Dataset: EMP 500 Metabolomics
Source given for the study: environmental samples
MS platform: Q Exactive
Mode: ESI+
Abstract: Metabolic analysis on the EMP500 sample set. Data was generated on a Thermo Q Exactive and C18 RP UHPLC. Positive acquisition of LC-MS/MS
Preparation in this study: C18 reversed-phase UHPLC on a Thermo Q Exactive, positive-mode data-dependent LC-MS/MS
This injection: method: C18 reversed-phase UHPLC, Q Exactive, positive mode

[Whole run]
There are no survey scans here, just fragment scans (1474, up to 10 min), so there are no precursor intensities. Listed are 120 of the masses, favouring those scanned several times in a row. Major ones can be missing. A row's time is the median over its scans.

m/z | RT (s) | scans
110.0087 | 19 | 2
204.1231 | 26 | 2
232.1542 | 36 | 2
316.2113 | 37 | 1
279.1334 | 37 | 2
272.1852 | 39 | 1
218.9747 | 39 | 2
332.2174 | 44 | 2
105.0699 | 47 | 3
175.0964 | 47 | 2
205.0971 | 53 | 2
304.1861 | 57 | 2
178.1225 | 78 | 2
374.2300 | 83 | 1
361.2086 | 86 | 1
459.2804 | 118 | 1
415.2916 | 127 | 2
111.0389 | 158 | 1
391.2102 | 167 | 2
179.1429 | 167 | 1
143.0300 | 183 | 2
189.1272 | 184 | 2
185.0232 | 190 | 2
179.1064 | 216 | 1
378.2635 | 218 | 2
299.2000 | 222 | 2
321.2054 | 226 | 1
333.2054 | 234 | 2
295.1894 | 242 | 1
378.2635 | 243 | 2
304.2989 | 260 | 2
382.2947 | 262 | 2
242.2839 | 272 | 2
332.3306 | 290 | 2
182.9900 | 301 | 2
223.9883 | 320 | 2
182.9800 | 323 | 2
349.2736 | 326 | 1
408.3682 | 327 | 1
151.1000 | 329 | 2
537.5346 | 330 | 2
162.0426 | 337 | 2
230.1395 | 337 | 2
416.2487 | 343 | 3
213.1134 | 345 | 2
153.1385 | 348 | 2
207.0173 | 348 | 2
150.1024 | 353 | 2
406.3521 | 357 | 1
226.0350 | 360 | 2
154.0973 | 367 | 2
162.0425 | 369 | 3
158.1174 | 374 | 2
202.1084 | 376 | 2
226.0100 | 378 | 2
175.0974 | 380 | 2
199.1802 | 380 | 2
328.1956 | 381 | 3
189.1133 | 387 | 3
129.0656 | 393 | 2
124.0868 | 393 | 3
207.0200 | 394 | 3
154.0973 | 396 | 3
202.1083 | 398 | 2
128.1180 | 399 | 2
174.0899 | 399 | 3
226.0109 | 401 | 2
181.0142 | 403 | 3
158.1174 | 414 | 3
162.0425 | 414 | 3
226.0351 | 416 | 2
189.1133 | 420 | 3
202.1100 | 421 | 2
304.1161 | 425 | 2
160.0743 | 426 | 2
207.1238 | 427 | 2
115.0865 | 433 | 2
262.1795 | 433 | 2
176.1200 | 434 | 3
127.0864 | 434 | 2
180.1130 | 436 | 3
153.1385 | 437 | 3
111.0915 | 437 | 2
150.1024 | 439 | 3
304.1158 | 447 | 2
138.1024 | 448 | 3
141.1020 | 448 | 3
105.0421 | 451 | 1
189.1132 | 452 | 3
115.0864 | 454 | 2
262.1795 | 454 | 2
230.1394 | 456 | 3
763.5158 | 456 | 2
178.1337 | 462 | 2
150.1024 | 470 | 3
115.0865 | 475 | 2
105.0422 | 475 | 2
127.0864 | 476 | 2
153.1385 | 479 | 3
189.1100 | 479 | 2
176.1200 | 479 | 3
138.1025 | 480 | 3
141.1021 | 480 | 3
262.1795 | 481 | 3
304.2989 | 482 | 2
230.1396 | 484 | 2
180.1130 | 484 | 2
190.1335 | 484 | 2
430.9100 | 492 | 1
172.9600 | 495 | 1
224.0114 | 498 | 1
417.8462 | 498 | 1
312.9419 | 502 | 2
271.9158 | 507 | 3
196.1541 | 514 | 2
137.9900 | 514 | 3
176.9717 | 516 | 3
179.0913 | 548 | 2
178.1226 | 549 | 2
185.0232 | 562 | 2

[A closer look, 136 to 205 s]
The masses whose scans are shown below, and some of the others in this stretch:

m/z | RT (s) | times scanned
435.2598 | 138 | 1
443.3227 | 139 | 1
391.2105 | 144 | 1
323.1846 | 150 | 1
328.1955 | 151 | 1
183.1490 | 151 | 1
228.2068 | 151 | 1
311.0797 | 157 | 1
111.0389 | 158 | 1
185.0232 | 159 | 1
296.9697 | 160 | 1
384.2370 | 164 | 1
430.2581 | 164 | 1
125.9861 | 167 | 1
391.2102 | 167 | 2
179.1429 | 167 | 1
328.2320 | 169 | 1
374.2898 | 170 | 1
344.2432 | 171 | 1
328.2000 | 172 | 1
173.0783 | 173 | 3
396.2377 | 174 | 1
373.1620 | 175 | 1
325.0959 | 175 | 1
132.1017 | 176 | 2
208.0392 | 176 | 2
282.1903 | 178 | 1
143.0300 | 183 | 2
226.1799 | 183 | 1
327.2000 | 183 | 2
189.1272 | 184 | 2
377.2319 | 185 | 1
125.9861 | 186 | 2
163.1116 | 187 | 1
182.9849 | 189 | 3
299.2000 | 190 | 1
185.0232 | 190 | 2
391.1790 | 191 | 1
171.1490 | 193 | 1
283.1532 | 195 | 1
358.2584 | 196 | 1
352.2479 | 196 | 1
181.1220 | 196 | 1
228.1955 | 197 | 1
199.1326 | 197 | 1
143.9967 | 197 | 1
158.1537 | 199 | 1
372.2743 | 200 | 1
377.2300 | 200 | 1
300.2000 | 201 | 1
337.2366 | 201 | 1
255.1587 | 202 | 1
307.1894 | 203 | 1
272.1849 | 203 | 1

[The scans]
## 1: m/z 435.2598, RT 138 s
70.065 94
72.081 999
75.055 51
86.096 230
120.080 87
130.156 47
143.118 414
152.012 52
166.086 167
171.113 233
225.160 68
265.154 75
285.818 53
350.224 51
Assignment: C22H35N4O5+; most likely C22H34N4O5 as [M+H]+. No structure assigned. (p = 0.97). Class: Polypeptides.
Fragment ions: 70.065 C4H8N+; 72.081 C4H10N+; 75.055 C2H7N2O+; 86.096 C5H12N+; 120.080 C8H10N+; 143.118 C7H15N2O+; 166.086 C9H12NO2+; 171.113 C8H15N2O2+; 225.160 C12H21N2O2+; 265.154 C14H21N2O3+

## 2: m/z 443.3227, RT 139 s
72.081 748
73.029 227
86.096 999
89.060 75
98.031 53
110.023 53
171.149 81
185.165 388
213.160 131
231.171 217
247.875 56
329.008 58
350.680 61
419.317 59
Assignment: C22H43N4O5+; most likely C22H42N4O5 as [M+H]+. No structure assigned. (p = 0.97).
Fragment ions: 72.081 C4H10N+; 73.029 C3H5O2+; 86.096 C5H12N+; 110.023 C5H4NO2+; 171.149 C9H19N2O+; 185.165 C10H21N2O+; 213.160 C11H21N2O2+; 231.171 C11H23N2O3+
Candidates for C22H42N4O5 [M+H]+, with the chance of each: 11% CC(C)CC(NC(=O)C(NC(=O)C(CC(C)C)NC(=O)C(N)C(C)C)C(C)C)C(=O)O; 89% not listed

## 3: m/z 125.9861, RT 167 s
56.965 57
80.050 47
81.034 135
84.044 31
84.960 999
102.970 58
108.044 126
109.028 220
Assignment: Probably not a sample metabolite as such: calcium adduct ion, CaC3H4NO2+. (p = 0.65)

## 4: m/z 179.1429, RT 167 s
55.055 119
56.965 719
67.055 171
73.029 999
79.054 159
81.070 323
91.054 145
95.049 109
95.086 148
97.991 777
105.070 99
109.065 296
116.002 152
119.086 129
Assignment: Ion formula C12H19O+; adduct and structure open. Much of the strong signal is not assigned to this ion.

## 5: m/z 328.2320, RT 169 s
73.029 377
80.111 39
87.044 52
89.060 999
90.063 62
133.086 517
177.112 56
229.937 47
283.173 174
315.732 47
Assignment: Tentatively CCOCCOCCOCCOCCOCCOCCO (C14H30O7, [M+NH4]+). (p = 0.59). Class: Organooxygen compounds.
Fragment ions: 73.029 C3H5O2+; 87.044 C4H7O2+; 89.060 C4H9O2+; 133.086 C6H13O3+; 177.112 C8H17O4+
Candidates for C14H30O7 [M+NH4]+, with the chance of each: 59% CCOCCOCCOCCOCCOCCOCCO; 41% not listed

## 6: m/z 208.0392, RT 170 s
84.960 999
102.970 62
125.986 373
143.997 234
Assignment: Reads as inorganic or metal-containing ion. (p = 0.80)

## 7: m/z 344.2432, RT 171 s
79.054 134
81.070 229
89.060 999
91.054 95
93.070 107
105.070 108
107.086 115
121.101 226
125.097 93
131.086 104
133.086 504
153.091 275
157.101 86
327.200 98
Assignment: Ion formula C18H34NO5+; adduct and structure open. A better scan would help confirm this. (p = 0.95).
Fragment ions: 79.054 C6H7+; 81.070 C6H9+; 91.054 C7H7+; 93.070 C7H9+; 105.070 C8H9+; 107.086 C8H11+; 121.101 C9H13+; 125.097 C8H13O+; 131.086 C10H11+; 153.091 C9H13O2+; 157.101 C12H13+

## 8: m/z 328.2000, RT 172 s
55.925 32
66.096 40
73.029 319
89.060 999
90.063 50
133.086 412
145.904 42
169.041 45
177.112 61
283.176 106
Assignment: Small ions: 89.060 C4H9O2+, 73.029 C3H5O2+. Often a marker: 89.060 (polyethylene glycol unit); isomers are possible.

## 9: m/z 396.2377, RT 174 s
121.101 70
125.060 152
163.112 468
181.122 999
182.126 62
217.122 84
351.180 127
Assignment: C21H34NO6+; most likely C21H30O6 as [M+NH4]+. No structure assigned. (p = 0.81).
Fragment ions: 121.101 C9H13+; 125.060 C7H9O2+; 163.112 C11H15O+; 181.122 C11H17O2+; 217.122 C14H17O2+; 351.180 C19H27O6+ (loss of C2H7N)

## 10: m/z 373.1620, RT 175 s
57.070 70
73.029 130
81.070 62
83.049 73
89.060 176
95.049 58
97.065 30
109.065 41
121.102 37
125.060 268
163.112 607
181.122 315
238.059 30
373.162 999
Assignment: Best ion formula, uncertain: C19H26NaO6+. Another ion of the same compound would help confirm this. (p = 0.75).
Fragment ions: 57.070 C4H9+; 73.029 C3H5O2+; 81.070 C6H9+; 83.049 C5H7O+; 89.060 C4H9O2+; 95.049 C6H7O+; 97.065 C6H9O+; 109.065 C7H9O+; 121.102 C9H13+; 125.060 C7H9O2+; 163.112 C11H15O+; 181.122 C11H17O2+; 373.162 precursor

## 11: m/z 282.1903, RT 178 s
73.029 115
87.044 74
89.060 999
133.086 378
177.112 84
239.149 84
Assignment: Tentatively 18-Crown-6, C1COCCOCCOCCOCCOCCO1 or a related isomer (C12H24O6, [M+NH4]+). (p = 0.51). Class: Organooxygen compounds.
Fragment ions: 73.029 C3H5O2+; 87.044 C4H7O2+; 89.060 C4H9O2+; 133.086 C6H13O3+; 177.112 C8H17O4+; 239.149 C10H23O6+ (loss of C2H5N)
Candidates for C12H24O6 [M+NH4]+, with the chance of each: 46% 18-Crown-6, C1COCCOCCOCCOCCOCCO1; 54% not listed

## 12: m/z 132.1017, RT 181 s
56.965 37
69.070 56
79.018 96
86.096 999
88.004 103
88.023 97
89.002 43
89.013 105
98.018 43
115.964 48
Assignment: C6H14NO2+; most likely C6H13NO2 as [M+H]+. No structure assigned. (p = 1.00). Class: Carboxylic acids and derivatives.
Fragment ions: 69.070 C5H9+ (loss of CH5NO2); 86.096 C5H12N+ (loss of CH2O2)
Candidates for C6H13NO2 [M+H]+, with the chance of each: 34% Leucine, CC(C)CC(N)C(=O)O; 9% Isoleucine, CCC(C)C(N)C(=O)O; 57% not listed

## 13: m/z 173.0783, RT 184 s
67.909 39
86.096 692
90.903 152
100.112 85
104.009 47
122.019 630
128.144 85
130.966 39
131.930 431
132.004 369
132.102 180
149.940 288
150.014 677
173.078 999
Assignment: Unknown.

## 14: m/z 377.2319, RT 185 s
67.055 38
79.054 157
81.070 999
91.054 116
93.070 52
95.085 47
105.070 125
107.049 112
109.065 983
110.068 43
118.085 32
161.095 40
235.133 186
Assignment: Ion formula C22H33O5+; adduct and structure open. (p = 0.99).
Fragment ions: 79.054 C6H7+; 81.070 C6H9+; 91.054 C7H7+; 93.070 C7H9+; 95.085 C7H11+; 105.070 C8H9+; 107.049 C7H7O+; 109.065 C7H9O+; 235.133 C14H19O3+

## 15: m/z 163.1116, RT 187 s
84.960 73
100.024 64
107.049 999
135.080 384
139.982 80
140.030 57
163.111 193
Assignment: Ion formula C11H15O+; adduct and structure open. (p = 1.00).
Fragment ions: 107.049 C7H7O+ (loss of C4H8); 135.080 C9H11O+ (loss of C2H4); 163.111 precursor
Candidates for C11H16O2 [M+H-H2O]+, with the chance of each: 18% 1-(4-ethoxyphenyl)propan-1-ol, CCOc1ccc(C(O)CC)cc1; 82% not listed

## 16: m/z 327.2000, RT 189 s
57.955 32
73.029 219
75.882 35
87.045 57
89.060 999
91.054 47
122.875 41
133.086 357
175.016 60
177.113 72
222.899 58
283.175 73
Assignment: Likely heptaethylene glycol, OCCOCCOCCOCCOCCOCCOCCO (C14H30O8, [M+H]+). (p = 0.73). Class: Organooxygen compounds.
Fragment ions: 73.029 C3H5O2+; 87.045 C4H7O2+; 89.060 C4H9O2+ (piece *CCOCCO); 91.054 C7H7+; 133.086 C6H13O3+ (piece *CCOCCOCCO); 177.113 C8H17O4+ (piece *CCOCCOCCOCCO); 283.175 C12H27O7+ (loss of C2H4O)
Candidates for C14H30O8 [M+H]+, with the chance of each: 73% heptaethylene glycol, OCCOCCOCCOCCOCCOCCOCCO; 27% not listed

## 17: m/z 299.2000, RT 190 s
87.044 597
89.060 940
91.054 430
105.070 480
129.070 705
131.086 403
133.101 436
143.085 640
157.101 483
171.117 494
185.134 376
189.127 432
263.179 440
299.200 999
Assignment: Ion formula C20H27O2+; adduct and structure open. (p = 1.00).
Fragment ions: 87.044 C4H7O2+; 91.054 C7H7+; 105.070 C8H9+; 129.070 C10H9+; 131.086 C10H11+; 133.101 C10H13+; 143.085 C11H11+; 157.101 C12H13+; 171.117 C13H15+; 189.127 C13H17O+; 263.179 C20H23+ (loss of 2 H2O); 299.200 precursor

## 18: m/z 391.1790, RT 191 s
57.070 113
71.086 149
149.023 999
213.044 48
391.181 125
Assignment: Small ions: 71.086 C5H11+, 57.070 C4H9+. Tentative formulas, best first: C19H27N4O3S+ 0.24; C18H33O5P2+ 0.18.

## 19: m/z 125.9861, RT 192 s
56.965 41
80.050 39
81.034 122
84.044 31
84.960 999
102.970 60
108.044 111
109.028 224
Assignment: Probably not a sample metabolite as such: calcium adduct ion, CaC3H4NO2+. (p = 0.65)

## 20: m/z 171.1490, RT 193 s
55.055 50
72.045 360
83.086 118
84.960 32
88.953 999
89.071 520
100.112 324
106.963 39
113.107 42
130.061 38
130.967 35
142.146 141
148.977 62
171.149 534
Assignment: C9H19N2O+; most likely C9H18N2O as [M+H]+. No structure assigned. (p = 0.88).
Fragment ions: 55.055 C4H7+; 72.045 C3H6NO+ (loss of C6H13N); 83.086 C6H11+ (loss of C3H8N2O); 89.071 C3H9N2O+ (loss of C6H10); 100.112 C6H14N+ (loss of C3H5NO); 113.107 C6H13N2+ (loss of C3H6O); 171.149 precursor
Candidates for C9H18N2O [M+H]+, with the chance of each: 32% 3-Cyclohexyl-1,1-dimethylurea, CN(C)C(=O)NC1CCCCC1; 4% 1-Cyclohexyl-3-ethylurea, CCNC(=O)NC1CCCCC1; 64% not listed

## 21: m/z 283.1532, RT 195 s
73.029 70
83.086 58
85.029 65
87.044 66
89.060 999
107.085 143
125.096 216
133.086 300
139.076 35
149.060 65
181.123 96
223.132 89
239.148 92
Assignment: Best ion formula, uncertain: C15H23O5+. (p = 0.68).
Fragment ions: 73.029 C3H5O2+; 83.086 C6H11+; 85.029 C4H5O2+; 87.044 C4H7O2+; 89.060 C4H9O2+; 107.085 C8H11+; 125.096 C8H13O+; 133.086 C6H13O3+; 149.060 C9H9O2+; 181.123 C11H17O2+; 223.132 C13H19O3+ (loss of C2H4O2)

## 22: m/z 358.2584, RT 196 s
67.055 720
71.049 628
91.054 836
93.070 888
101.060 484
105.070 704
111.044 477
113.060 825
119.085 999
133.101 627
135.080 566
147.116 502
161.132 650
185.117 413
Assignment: C19H36NO5+; most likely C19H32O5 as [M+NH4]+. No structure assigned. (p = 0.94).
Fragment ions: 67.055 C5H7+; 71.049 C4H7O+; 91.054 C7H7+; 93.070 C7H9+; 101.060 C5H9O2+; 105.070 C8H9+; 111.044 C6H7O2+; 113.060 C6H9O2+; 119.085 C9H11+; 133.101 C10H13+; 135.080 C9H11O+; 147.116 C11H15+; 161.132 C12H17+; 185.117 C10H17O3+

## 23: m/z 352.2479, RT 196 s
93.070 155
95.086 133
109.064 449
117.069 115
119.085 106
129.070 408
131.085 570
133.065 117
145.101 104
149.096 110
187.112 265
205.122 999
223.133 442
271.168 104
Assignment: Best ion formula, uncertain: C20H34NO4+. (p = 0.90).
Fragment ions: 93.070 C7H9+; 95.086 C7H11+; 109.064 C7H9O+; 117.069 C9H9+; 119.085 C9H11+; 129.070 C10H9+; 131.085 C10H11+; 133.065 C9H9O+; 145.101 C11H13+; 149.096 C10H13O+; 187.112 C13H15O+; 205.122 C13H17O2+; 223.133 C13H19O3+; 271.168 C18H23O2+

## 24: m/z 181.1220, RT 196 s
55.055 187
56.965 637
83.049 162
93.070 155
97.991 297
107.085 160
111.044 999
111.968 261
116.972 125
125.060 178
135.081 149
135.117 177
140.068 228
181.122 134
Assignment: Ion formula C11H17O2+; adduct and structure open. (p = 1.00).
Fragment ions: 55.055 C4H7+; 83.049 C5H7O+ (loss of C6H10O); 93.070 C7H9+ (loss of C4H8O2); 107.085 C8H11+ (loss of C3H6O2); 111.044 C6H7O2+ (loss of C5H10); 125.060 C7H9O2+ (loss of C4H8); 135.081 C9H11O+ (loss of C2H6O); 135.117 C10H15+ (loss of CH2O2); 181.122 precursor

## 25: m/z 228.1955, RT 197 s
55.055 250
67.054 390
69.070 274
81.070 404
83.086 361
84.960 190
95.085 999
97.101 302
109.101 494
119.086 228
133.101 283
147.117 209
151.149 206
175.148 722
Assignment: Ion formula C13H26NO2+; adduct and structure open. (p = 1.00). Class: Fatty Acyls.
Fragment ions: 55.055 C4H7+; 67.054 C5H7+; 69.070 C5H9+; 81.070 C6H9+; 83.086 C6H11+; 95.085 C7H11+; 97.101 C7H13+; 109.101 C8H13+; 119.086 C9H11+; 133.101 C10H13+; 147.117 C11H15+; 151.149 C11H19+ (loss of C2H7NO2); 175.148 C13H19+ (loss of 2 H2O + NH3)

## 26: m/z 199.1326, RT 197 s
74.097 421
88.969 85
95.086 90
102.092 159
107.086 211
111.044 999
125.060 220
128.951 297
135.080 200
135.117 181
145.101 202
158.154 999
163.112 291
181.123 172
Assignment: C11H19O3+; most likely C11H18O3 as [M+H]+. No structure assigned. (p = 0.92).
Fragment ions: 95.086 C7H11+; 107.086 C8H11+ (loss of C3H8O3); 111.044 C6H7O2+ (loss of C5H12O); 125.060 C7H9O2+ (loss of C4H10O); 135.080 C9H11O+; 135.117 C10H15+ (loss of CH2O2 + H2O); 145.101 C11H13+ (loss of 3 H2O); 163.112 C11H15O+ (loss of 2 H2O); 181.123 C11H17O2+ (loss of H2O)

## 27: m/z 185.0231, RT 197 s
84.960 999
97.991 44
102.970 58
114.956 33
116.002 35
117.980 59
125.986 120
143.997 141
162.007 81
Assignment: Probably not a sample metabolite as such: calcium adduct ion, CaC5H9N2O3+. (p = 0.93)

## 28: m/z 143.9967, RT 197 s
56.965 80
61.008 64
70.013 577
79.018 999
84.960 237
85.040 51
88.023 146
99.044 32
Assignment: Small ions: 79.018 C5H3O+.

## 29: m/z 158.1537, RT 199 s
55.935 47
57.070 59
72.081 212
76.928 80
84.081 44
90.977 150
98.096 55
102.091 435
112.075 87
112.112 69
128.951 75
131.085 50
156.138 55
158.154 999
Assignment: C9H20NO+; most likely C9H19NO as [M+H]+. No structure assigned. (p = 0.83).
Fragment ions: 57.070 C4H9+; 72.081 C4H10N+ (loss of C5H10O); 84.081 C5H10N+ (loss of C4H10O); 98.096 C6H12N+ (loss of C3H8O); 102.091 C5H12NO+ (loss of C4H8); 112.112 C7H14N+ (loss of C2H6O); 158.154 precursor

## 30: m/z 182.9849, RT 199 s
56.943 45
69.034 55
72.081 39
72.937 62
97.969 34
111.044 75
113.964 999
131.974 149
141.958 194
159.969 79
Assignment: Reads as inorganic or metal-containing ion. (p = 0.80)

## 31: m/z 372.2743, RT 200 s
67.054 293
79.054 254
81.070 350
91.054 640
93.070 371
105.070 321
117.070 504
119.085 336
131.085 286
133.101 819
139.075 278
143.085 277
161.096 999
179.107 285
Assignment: C20H38NO5+; most likely C20H34O5 as [M+NH4]+. No structure assigned. (p = 0.93). Class: Fatty Acyls.
Fragment ions: 67.054 C5H7+; 79.054 C6H7+; 81.070 C6H9+; 91.054 C7H7+; 93.070 C7H9+; 105.070 C8H9+; 117.070 C9H9+; 119.085 C9H11+; 131.085 C10H11+; 133.101 C10H13+; 139.075 C8H11O2+; 143.085 C11H11+; 161.096 C11H13O+; 179.107 C11H15O2+
Candidates for C20H34O5 [M+NH4]+, with the chance of each: 35% 13,14-dihydro-15-keto-PGF2alpha (LMFA03010027), CCCCCC(=O)CCC1C(O)CC(O)C1CC=CCCCC(=O)O; 65% not listed

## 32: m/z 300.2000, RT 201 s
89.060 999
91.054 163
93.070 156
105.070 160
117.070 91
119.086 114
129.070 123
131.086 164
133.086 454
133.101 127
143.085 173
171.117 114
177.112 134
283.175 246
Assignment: Tentatively Hexaethylene glycol, OCCOCCOCCOCCOCCOCCO (C12H26O7, [M+NH4]+). A better scan would help confirm this. (p = 0.70).
Fragment ions: 89.060 C4H9O2+; 91.054 C7H7+; 93.070 C7H9+; 105.070 C8H9+; 117.070 C9H9+; 119.086 C9H11+; 129.070 C10H9+; 131.086 C10H11+; 133.086 C6H13O3+; 133.101 C10H13+; 143.085 C11H11+; 283.175 C12H27O7+ (loss of NH3)
Candidates for C12H26O7 [M+NH4]+, with the chance of each: 70% Hexaethylene glycol, OCCOCCOCCOCCOCCOCCO; 30% not listed

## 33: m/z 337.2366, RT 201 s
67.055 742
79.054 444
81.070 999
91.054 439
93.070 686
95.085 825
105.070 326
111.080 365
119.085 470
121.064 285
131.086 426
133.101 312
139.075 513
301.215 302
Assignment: Elutes with scan 31, and the two masses fit one molecule, C20H34O5, as [M+NH4]+ there and [M+H-H2O]+ here. That would make the ion C20H33O4+.
Fragment ions: 67.055 C5H7+; 79.054 C6H7+; 81.070 C6H9+; 91.054 C7H7+; 93.070 C7H9+; 95.085 C7H11+; 105.070 C8H9+; 111.080 C7H11O+; 119.085 C9H11+; 121.064 C8H9O+; 131.086 C10H11+; 133.101 C10H13+; 139.075 C8H11O2+; 301.215 C20H29O2+ (loss of 2 H2O)

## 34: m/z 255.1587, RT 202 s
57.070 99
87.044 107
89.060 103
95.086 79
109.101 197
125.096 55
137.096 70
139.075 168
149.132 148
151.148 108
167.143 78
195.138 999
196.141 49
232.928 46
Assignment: C14H23O4+; most likely C14H22O4 as [M+H]+. No structure assigned. (p = 0.89).
Fragment ions: 57.070 C4H9+; 87.044 C4H7O2+; 95.086 C7H11+; 109.101 C8H13+; 125.096 C8H13O+; 137.096 C9H13O+; 139.075 C8H11O2+; 149.132 C11H17+; 151.148 C11H19+; 167.143 C11H19O+ (loss of C3H4O3); 195.138 C12H19O2+ (loss of C2H4O2)

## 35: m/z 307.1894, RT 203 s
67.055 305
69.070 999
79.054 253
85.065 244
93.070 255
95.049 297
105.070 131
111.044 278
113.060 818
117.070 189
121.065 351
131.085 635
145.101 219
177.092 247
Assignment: Ion formula C18H27O4+; adduct and structure open. (p = 0.99).
Fragment ions: 67.055 C5H7+; 69.070 C5H9+; 79.054 C6H7+; 85.065 C5H9O+; 93.070 C7H9+; 95.049 C6H7O+; 105.070 C8H9+; 111.044 C6H7O2+; 113.060 C6H9O2+; 117.070 C9H9+; 121.065 C8H9O+; 131.085 C10H11+; 145.101 C11H13+; 177.092 C11H13O2+

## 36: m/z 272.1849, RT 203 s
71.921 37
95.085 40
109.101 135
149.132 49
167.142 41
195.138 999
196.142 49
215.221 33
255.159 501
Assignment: Appears at about the same time as scan 34, and the two masses fit one molecule, C14H22O4, as [M+H]+ there and [M+NH4]+ here. That would make the ion C14H26NO4+.
Fragment ions: 95.085 C7H11+; 109.101 C8H13+; 149.132 C11H17+; 167.142 C11H19O+; 195.138 C12H19O2+ (loss of C2H7NO2); 255.159 C14H23O4+ (loss of NH3)

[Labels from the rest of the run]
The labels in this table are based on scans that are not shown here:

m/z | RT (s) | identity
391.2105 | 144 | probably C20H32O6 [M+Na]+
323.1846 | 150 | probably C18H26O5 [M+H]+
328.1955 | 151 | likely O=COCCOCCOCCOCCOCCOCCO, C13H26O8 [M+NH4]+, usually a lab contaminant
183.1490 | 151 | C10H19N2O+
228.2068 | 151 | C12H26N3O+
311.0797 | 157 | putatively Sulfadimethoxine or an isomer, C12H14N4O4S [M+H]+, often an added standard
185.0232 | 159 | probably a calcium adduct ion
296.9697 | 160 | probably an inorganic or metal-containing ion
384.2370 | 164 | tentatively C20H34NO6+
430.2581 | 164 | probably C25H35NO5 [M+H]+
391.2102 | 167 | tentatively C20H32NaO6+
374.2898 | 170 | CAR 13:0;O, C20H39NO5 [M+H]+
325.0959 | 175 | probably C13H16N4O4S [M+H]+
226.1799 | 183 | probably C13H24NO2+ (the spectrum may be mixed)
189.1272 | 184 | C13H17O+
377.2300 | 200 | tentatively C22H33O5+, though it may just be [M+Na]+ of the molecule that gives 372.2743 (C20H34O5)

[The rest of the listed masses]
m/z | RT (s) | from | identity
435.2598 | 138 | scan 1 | probably C22H34N4O5 [M+H]+
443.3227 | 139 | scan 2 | probably C22H42N4O5 [M+H]+
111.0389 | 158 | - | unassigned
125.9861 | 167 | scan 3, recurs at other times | probably a calcium adduct ion (perhaps background, or a peak's tail)
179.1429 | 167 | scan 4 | probably C12H19O+ (the spectrum may be mixed)
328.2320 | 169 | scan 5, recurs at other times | tentatively CCOCCOCCOCCOCCOCCOCCO, C14H30O7 [M+NH4]+, usually a lab contaminant (perhaps background, or a peak's tail)
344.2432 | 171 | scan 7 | probably C18H34NO5+
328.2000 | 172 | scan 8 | unassigned
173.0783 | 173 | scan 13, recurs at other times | unassigned (perhaps background, or a peak's tail)
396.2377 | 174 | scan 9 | probably C21H30O6 [M+NH4]+
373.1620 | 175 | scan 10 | tentatively C19H26NaO6+
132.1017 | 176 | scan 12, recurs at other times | probably C6H13NO2 [M+H]+ (perhaps background, or a peak's tail)
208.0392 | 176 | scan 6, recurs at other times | probably an inorganic or metal-containing ion (perhaps background, or a peak's tail)
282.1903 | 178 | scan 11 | tentatively 18-Crown-6 or an isomer, C12H24O6 [M+NH4]+, usually a lab contaminant
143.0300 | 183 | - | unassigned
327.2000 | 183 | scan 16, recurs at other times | likely heptaethylene glycol, C14H30O8 [M+H]+, usually a lab contaminant (perhaps background, or a peak's tail)
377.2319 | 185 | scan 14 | C22H33O5+
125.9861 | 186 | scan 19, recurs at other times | probably a calcium adduct ion (perhaps background, or a peak's tail)
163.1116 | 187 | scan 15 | C11H15O+
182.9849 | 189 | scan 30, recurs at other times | probably an inorganic or metal-containing ion (perhaps background, or a peak's tail)
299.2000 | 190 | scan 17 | C20H27O2+
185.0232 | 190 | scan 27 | probably a calcium adduct ion
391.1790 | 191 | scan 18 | unassigned
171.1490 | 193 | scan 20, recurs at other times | probably C9H18N2O [M+H]+ (perhaps background, or a peak's tail)
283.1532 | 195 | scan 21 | tentatively C15H23O5+
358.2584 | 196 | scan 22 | probably C19H32O5 [M+NH4]+
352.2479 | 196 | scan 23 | tentatively C20H34NO4+
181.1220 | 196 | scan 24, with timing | probably [M+H-H2O]+ of the molecule that gives 199.1326 (C11H18O3)
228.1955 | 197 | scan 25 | C13H26NO2+
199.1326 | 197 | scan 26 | probably C11H18O3 [M+H]+
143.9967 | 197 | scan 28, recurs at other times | unassigned (perhaps background, or a peak's tail)
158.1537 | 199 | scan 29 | probably C9H19NO [M+H]+
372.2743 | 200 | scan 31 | probably C20H34O5 [M+NH4]+
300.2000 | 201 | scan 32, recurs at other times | tentatively Hexaethylene glycol, C12H26O7 [M+NH4]+, usually a lab contaminant (perhaps background, or a peak's tail)
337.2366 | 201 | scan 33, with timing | probably [M+H-H2O]+ of the molecule that gives 372.2743 (C20H34O5)
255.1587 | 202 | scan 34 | probably C14H22O4 [M+H]+
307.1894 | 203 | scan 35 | C18H27O4+
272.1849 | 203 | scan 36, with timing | probably [M+NH4]+ of the molecule that gives 255.1587 (C14H22O4)

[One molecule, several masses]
- At 197 s, 2 masses probably come from one molecule, C11H18O3: 199.1326 [M+H]+ and 181.1220 [M+H-H2O]+.
- At 200 s, 2 masses probably come from one molecule, C20H34O5: 372.2743 [M+NH4]+ and 337.2366 [M+H-H2O]+.
- At 202 s, 2 masses probably come from one molecule, C14H22O4: 255.1587 [M+H]+ and 272.1849 [M+NH4]+.